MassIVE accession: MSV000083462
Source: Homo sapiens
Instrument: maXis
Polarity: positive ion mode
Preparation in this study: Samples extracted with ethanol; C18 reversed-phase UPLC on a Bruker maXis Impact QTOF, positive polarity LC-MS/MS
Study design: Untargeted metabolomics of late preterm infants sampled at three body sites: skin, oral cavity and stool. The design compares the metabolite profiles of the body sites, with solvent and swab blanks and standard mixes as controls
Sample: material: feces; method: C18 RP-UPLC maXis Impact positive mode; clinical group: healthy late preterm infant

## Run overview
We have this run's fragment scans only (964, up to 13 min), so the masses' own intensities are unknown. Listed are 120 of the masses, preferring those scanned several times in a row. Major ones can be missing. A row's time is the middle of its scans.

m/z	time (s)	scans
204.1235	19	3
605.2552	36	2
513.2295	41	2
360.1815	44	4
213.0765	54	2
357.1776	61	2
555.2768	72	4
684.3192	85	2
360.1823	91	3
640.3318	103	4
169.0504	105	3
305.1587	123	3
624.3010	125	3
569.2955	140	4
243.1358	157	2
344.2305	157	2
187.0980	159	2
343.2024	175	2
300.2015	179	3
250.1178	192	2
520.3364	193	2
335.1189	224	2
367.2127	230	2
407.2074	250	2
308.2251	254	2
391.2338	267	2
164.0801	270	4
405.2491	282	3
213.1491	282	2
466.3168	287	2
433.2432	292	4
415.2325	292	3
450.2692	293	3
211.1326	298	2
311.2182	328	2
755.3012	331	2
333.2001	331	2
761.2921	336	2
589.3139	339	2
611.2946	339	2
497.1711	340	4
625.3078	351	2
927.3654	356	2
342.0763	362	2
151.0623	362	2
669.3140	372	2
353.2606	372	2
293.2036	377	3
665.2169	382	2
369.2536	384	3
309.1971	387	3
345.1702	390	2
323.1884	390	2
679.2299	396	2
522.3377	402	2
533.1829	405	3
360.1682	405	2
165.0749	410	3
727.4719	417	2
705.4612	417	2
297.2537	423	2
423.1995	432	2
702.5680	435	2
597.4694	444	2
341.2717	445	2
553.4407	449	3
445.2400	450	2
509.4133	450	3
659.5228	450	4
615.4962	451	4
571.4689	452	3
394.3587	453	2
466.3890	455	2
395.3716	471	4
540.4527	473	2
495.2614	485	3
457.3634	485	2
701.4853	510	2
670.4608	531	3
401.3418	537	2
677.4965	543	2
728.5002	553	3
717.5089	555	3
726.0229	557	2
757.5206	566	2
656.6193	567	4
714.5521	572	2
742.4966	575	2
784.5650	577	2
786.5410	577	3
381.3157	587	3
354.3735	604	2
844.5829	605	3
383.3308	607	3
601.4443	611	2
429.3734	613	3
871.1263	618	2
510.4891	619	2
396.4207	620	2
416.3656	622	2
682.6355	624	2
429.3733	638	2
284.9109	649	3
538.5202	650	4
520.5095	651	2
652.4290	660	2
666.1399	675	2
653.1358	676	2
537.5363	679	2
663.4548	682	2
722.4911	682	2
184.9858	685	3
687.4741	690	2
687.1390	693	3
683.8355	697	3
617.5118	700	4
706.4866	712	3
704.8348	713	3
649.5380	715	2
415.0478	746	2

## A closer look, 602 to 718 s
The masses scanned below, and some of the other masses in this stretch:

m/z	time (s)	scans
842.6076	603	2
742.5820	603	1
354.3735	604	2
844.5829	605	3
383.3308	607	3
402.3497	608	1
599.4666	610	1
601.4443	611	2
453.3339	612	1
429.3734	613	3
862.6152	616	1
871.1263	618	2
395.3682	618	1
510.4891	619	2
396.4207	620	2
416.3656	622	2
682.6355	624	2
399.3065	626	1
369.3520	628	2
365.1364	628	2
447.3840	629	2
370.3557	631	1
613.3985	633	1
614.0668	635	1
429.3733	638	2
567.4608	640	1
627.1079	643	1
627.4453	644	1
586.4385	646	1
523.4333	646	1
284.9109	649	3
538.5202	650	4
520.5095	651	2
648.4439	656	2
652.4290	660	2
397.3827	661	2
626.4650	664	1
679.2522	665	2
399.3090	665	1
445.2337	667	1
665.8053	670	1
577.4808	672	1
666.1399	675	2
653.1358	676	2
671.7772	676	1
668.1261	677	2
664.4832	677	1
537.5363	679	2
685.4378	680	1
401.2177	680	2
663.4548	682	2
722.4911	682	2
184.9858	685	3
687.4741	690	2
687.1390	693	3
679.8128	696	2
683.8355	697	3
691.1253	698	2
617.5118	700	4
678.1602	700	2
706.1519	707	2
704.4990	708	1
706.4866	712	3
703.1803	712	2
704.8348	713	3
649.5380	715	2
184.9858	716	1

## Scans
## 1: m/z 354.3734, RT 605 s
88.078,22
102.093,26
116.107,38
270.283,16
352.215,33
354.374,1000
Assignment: Fragment formulas: 116.107 C6H14NO+, 102.093 C5H12NO+. [M+H]+ of C23H47NO; a weak lead is N-hexylheptadecanamide, CCCCCCCCCCCCCCCCC(=O)NCCCCCC or something close to it.
Ranked candidates for C23H47NO [M+H]+:
42% N-hexylheptadecanamide, CCCCCCCCCCCCCCCCC(=O)NCCCCCC
8% N-octadecylpentanamide, CCCCCCCCCCCCCCCCCCNC(=O)CCCC
50% none of these

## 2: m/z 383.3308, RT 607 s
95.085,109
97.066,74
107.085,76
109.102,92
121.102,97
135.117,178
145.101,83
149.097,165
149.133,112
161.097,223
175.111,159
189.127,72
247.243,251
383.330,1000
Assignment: Peaks explained: 247.243 C18H31+, 161.097 C11H13O+, 149.097 C10H13O+, 135.117 C10H15+. [M+H]+ of C27H42O; best candidate, uncertain: CC(C)CCCC(C)C1CCC2C3=CC=C4CC(=O)CCC4(C)C3CCC21C. Class: Steroids and steroid derivatives.
Ranked candidates for C27H42O [M+H]+:
64% CC(C)CCCC(C)C1CCC2C3=CC=C4CC(=O)CCC4(C)C3CCC21C
10% 3,5-cholestadien-7-one, CC(C)CCCC(C)C1CCC2C3C(=O)C=C4C=CCCC4(C)C3CCC12C
26% none of these

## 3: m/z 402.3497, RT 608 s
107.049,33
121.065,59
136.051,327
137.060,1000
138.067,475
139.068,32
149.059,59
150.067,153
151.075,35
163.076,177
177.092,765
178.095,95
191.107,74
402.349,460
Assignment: Ranked ion formulas (unconfirmed): C25H44N3O+ 0.25. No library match.

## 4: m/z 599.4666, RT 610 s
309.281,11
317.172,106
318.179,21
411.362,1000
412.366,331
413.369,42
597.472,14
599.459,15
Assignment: Likely formula C38H62O5 ([M+H]+, ion C38H63O5+).
Ranked candidates for C38H62O5 [M+H]+:
15% CCC(CCC(C)C1CCC2C3C(=O)C=C4CC(OC(=O)CCCCCCCC(=O)O)CCC4(C)C3CCC12C)C(C)C (in silico)
85% none of these

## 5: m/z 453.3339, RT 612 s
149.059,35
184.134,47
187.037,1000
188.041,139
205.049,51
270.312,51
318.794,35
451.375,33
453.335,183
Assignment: Tentative composition C28H46NaO3+.
Ranked candidates for C28H46O3 [M+Na]+:
11% Cc1c(O)cc2c(c1C=O)OC(C)(CCCC(C)CCCC(C)CCCC(C)C)CC2
10% Cc1cc(O)c(C=O)c2c1OC(C)(CCCC(C)CCCC(C)CCCC(C)C)CC2
6% CC(=O)c1c(O)ccc2c1OC(C)(CCCC(C)CCCC(C)CCCC(C)C)CC2
4% CC(=O)c1cc2c(cc1O)OC(C)(CCCC(C)CCCC(C)CCCC(C)C)CC2
69% none of these

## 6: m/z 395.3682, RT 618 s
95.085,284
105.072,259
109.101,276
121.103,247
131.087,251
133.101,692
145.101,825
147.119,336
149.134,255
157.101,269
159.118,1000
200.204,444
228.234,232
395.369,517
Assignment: Fragments: 159.118 C12H15+, 147.119 C11H15+, 145.101 C11H13+, 133.101 C10H13+. Tentative composition C29H47+.
Ranked candidates:
19% Ikshusterol, CCC(CCC(C)C1CCC2C3C(O)C=C4CC(O)CCC4(C)C3CCC12C)C(C)C as [M+H-2H2O]+
4% Stigmast-4-ene-3,6-diol, CCC(CCC(C)C1CCC2C3CC(O)C4=CC(O)CCC4(C)C3CCC12C)C(C)C as [M+H-2H2O]+
4% CCC(CCC(C)C1CCC2C3C=CC4=CC=CCC4(C)C3CCC12C)C(C)C as [M+H]+
73% none of these

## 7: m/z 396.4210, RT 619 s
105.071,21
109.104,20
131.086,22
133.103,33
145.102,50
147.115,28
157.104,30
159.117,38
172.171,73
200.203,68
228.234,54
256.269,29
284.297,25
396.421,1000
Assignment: Fragments: 200.203 C12H26NO+, 172.171 C10H22NO+. Tentative composition C26H54NO+.

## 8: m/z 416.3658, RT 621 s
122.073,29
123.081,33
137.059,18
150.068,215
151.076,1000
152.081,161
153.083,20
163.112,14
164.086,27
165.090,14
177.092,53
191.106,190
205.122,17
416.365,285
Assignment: Ranked ion formulas (unconfirmed): C26H46N3O+ 0.42. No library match.

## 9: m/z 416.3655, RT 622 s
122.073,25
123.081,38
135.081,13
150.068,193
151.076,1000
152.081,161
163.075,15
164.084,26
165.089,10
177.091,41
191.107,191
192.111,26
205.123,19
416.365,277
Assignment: Ranked ion formulas (unconfirmed): C26H46N3O+ 0.64; C24H51NO2P+ 0.36. Top candidate: [M+H]+ of C26H45N3O. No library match.

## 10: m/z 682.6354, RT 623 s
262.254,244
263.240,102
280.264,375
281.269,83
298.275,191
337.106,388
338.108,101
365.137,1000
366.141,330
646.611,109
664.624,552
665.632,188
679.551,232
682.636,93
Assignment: Losses from the precursor: H2O to 664.624, 2 H2O to 646.611. Assigned product ions: 664.624 C42H82NO4+, 646.611 C42H80NO3+, 298.275 C18H36NO2+, 280.264 C18H34NO+, 263.240 C18H31O+, 262.254 C18H32N+. Composition C42H84NO5+; not identified further.

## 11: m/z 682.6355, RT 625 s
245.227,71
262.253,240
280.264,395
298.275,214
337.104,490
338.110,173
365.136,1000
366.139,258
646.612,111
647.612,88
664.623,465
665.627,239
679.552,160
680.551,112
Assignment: Losses from the precursor: H2O to 664.623, 2 H2O to 646.612. Fragments: 664.623 C42H82NO4+, 298.275 C18H36NO2+, 280.264 C18H34NO+, 262.253 C18H32N+. Composition C42H84NO5+; not identified further.

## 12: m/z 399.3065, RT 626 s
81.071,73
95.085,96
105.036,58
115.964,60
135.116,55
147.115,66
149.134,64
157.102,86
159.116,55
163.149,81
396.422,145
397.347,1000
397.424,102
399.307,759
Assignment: Low-mass fragments fit 149.134 C11H17+, 81.071 C6H9+. Formula: undetermined. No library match.

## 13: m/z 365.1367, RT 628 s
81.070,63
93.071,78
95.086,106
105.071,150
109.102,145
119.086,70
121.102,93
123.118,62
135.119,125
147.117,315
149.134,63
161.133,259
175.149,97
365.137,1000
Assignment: Assigned ions: 161.133 C12H17+, 147.117 C11H15+. Likely formula C20H22O5 ([M+Na]+, ion C20H22NaO5+).
Ranked candidates for C20H22O5 [M+Na]+:
14% Di(propylene glycol) dibenzoate, CC(COCC(C)OC(=O)c1ccccc1)OC(=O)c1ccccc1
4% (5-benzoyloxy-3-hydroxy-3-methylpentyl) benzoate, CC(O)(CCOC(=O)c1ccccc1)CCOC(=O)c1ccccc1
82% none of these

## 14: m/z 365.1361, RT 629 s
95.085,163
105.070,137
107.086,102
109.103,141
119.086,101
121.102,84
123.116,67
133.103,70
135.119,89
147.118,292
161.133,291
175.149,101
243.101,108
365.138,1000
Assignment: Fragment formulas: 161.133 C12H17+, 147.118 C11H15+. Tentative composition C20H22NaO5+.
Ranked candidates for C20H22O5 [M+Na]+:
14% Di(propylene glycol) dibenzoate, CC(COCC(C)OC(=O)c1ccccc1)OC(=O)c1ccccc1
4% (5-benzoyloxy-3-hydroxy-3-methylpentyl) benzoate, CC(O)(CCOC(=O)c1ccccc1)CCOC(=O)c1ccccc1
82% none of these

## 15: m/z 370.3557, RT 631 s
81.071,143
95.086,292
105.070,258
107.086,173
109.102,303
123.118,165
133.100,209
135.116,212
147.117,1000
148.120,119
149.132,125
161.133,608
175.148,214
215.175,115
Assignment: Tentative composition C27H45+. What was isolated is the M+1 isotope of that ion.

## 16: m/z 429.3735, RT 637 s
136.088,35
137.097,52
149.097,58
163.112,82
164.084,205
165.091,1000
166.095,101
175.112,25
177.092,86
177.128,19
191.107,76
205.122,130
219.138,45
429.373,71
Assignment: Assigned product ions: 205.122 C13H17O2+, 191.107 C12H15O2+, 177.092 C11H13O2+, 165.091 C10H13O2+, 163.112 C11H15O+, 149.097 C10H13O+. Likely formula C29H48O2 ([M+H]+, ion C29H49O2+).

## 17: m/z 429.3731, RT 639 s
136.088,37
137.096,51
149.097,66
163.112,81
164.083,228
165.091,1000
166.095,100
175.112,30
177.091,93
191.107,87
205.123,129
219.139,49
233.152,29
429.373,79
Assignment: Fragment formulas: 205.123 C13H17O2+, 191.107 C12H15O2+, 177.091 C11H13O2+, 165.091 C10H13O2+. Likely formula C29H48O2 ([M+H]+, ion C29H49O2+). Class: Prenol lipids.

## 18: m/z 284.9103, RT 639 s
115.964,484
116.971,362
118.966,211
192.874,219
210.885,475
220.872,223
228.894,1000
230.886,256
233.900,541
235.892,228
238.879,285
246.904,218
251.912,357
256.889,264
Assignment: Reads as inorganic or metal-containing ion.

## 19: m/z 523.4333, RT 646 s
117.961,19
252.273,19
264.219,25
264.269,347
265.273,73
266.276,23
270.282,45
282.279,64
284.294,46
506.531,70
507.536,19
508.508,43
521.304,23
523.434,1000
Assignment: Composition C30H60NaO5+; not identified further. This ion alone may not settle the call.

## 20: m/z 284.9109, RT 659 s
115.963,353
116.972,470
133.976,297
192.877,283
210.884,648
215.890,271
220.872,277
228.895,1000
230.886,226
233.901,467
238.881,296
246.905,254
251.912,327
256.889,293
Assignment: Reads as inorganic or metal-containing ion.

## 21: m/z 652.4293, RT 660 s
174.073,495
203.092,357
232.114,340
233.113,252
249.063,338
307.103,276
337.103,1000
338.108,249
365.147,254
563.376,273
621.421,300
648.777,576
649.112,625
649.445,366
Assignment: Formula: undetermined. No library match.

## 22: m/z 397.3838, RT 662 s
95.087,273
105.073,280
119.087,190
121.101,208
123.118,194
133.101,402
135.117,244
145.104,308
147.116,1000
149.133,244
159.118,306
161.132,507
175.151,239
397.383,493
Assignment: Assigned ions: 161.132 C12H17+, 159.118 C12H15+, 147.116 C11H15+, 145.104 C11H13+, 133.101 C10H13+, 95.087 C7H11+. Tentative composition C29H49+.
Ranked candidates for C29H48 [M+H]+:
10% CCC(CCC(C)C1CCC2C3C=CC4=CCCCC4(C)C3CCC12C)C(C)C
7% CC1CCC2(C)C(=CCC3C2CCC2(C)C(C(C)C=CC(C)C(C)C)CCC32)C1
6% CCC(CCC(C)C1CCC2C3CC=C4C=CCCC4(C)C3CCC12C)C(C)C
6% CC(C)CCCC(C)C1CCC2C3CC=C4C(C)(C)C=CCC4(C)C3CCC12C
71% none of these

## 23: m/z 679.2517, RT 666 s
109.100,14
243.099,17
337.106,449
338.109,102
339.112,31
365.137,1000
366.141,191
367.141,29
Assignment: Ranked ion formulas (unconfirmed): C38H40NaO10+ 0.20. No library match.

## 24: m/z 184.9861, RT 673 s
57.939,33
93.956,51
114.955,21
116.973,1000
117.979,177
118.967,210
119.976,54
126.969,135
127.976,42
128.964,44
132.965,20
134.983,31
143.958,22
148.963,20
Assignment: Reads as inorganic or metal-containing ion.

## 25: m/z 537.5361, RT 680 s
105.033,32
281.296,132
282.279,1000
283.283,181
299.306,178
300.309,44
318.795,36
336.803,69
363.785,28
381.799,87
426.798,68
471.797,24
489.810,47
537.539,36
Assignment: [M+H]+ of C34H68N2O2; a weak lead is N-[2-(hexadecanoylamino)ethyl]hexadecanamide, CCCCCCCCCCCCCCCC(=O)NCCNC(=O)CCCCCCCCCCCCCCC or something close to it. A better scan would help confirm this.

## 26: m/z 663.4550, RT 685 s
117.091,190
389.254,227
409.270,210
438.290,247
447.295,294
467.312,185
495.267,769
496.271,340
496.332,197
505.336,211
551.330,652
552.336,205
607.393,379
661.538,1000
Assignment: Losses from the precursor: C4H8 to 607.393. Tentative composition C42H64O4P+.

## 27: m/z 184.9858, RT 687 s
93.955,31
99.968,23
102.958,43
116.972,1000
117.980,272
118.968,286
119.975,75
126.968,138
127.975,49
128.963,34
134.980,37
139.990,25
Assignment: Reads as inorganic or metal-containing ion.

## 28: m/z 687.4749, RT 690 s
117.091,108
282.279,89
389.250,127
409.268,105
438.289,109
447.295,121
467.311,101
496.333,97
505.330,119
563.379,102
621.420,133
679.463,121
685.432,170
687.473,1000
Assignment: Formula: undetermined. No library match.

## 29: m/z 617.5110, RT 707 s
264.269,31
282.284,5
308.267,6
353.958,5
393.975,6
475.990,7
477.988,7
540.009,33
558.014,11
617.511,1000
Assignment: Tentative composition C37H70NaO5+. This ion alone may not settle the call.

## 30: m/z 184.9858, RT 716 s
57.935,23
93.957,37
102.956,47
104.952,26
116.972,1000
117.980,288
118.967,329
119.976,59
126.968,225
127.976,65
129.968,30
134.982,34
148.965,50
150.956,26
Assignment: Reads as inorganic or metal-containing ion.

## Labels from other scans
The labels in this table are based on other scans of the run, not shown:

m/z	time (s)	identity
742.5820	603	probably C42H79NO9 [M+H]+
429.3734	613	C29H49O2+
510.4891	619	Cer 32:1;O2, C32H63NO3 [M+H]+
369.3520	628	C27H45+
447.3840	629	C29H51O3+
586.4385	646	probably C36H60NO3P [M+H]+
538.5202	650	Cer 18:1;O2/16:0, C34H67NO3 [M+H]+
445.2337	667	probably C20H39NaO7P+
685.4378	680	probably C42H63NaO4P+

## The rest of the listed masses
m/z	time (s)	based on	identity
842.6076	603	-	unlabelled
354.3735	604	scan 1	tentatively N-hexylheptadecanamide or an isomer, C23H47NO [M+H]+, usually a lab contaminant
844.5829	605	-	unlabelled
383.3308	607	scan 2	tentatively CC(C)CCCC(C)C1CCC2C3=CC=C4CC(=O)CCC4(C)C3CCC21C, C27H42O [M+H]+
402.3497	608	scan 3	unlabelled
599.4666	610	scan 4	probably C38H62O5 [M+H]+
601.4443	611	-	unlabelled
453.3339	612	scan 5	tentatively C28H46NaO3+
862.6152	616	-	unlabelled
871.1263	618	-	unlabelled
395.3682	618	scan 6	tentatively C29H47+
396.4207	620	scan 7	tentatively C26H54NO+
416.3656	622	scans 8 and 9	unlabelled
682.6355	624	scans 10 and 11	probably C42H84NO5+
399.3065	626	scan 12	unlabelled
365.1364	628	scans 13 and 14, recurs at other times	probably C20H22O5 [M+Na]+ (perhaps background, or a peak's tail)
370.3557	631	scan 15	perhaps an isotope peak of C27H45+
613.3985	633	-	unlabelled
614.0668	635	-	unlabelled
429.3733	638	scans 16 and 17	probably C29H48O2 [M+H]+
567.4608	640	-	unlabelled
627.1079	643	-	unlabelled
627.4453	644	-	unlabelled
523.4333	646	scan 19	probably C30H60NaO5+
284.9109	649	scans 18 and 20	probably an inorganic or metal-containing ion
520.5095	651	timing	probably [M+H-H2O]+ of the molecule that gives 538.5202 (Cer 18:1;O2/16:0)
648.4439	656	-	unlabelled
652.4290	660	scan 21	unlabelled
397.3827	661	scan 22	tentatively C29H49+
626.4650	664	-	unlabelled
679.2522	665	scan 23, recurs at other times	unlabelled (perhaps background, or a peak's tail)
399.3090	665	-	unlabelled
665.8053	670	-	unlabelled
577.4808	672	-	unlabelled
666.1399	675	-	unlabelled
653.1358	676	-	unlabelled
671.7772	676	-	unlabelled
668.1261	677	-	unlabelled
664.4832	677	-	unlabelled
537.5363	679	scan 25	tentatively N-[2-(hexadecanoylamino)ethyl]hexadecanamide or an isomer, C34H68N2O2 [M+H]+, usually a lab contaminant
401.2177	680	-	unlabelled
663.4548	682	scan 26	tentatively C42H64O4P+
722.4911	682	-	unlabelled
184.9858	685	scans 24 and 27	probably an inorganic or metal-containing ion
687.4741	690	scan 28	unlabelled
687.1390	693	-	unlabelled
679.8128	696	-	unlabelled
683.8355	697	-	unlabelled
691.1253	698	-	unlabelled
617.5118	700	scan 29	tentatively C37H70NaO5+
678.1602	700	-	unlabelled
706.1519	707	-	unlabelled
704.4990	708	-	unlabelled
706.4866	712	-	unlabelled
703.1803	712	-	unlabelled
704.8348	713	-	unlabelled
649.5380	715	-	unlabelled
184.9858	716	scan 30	probably an inorganic or metal-containing ion

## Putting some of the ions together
- At 650 s, 2 masses probably come from one molecule, Cer 18:1;O2/16:0 (C34H67NO3): 538.5202 [M+H]+ and 520.5095 [M+H-H2O]+.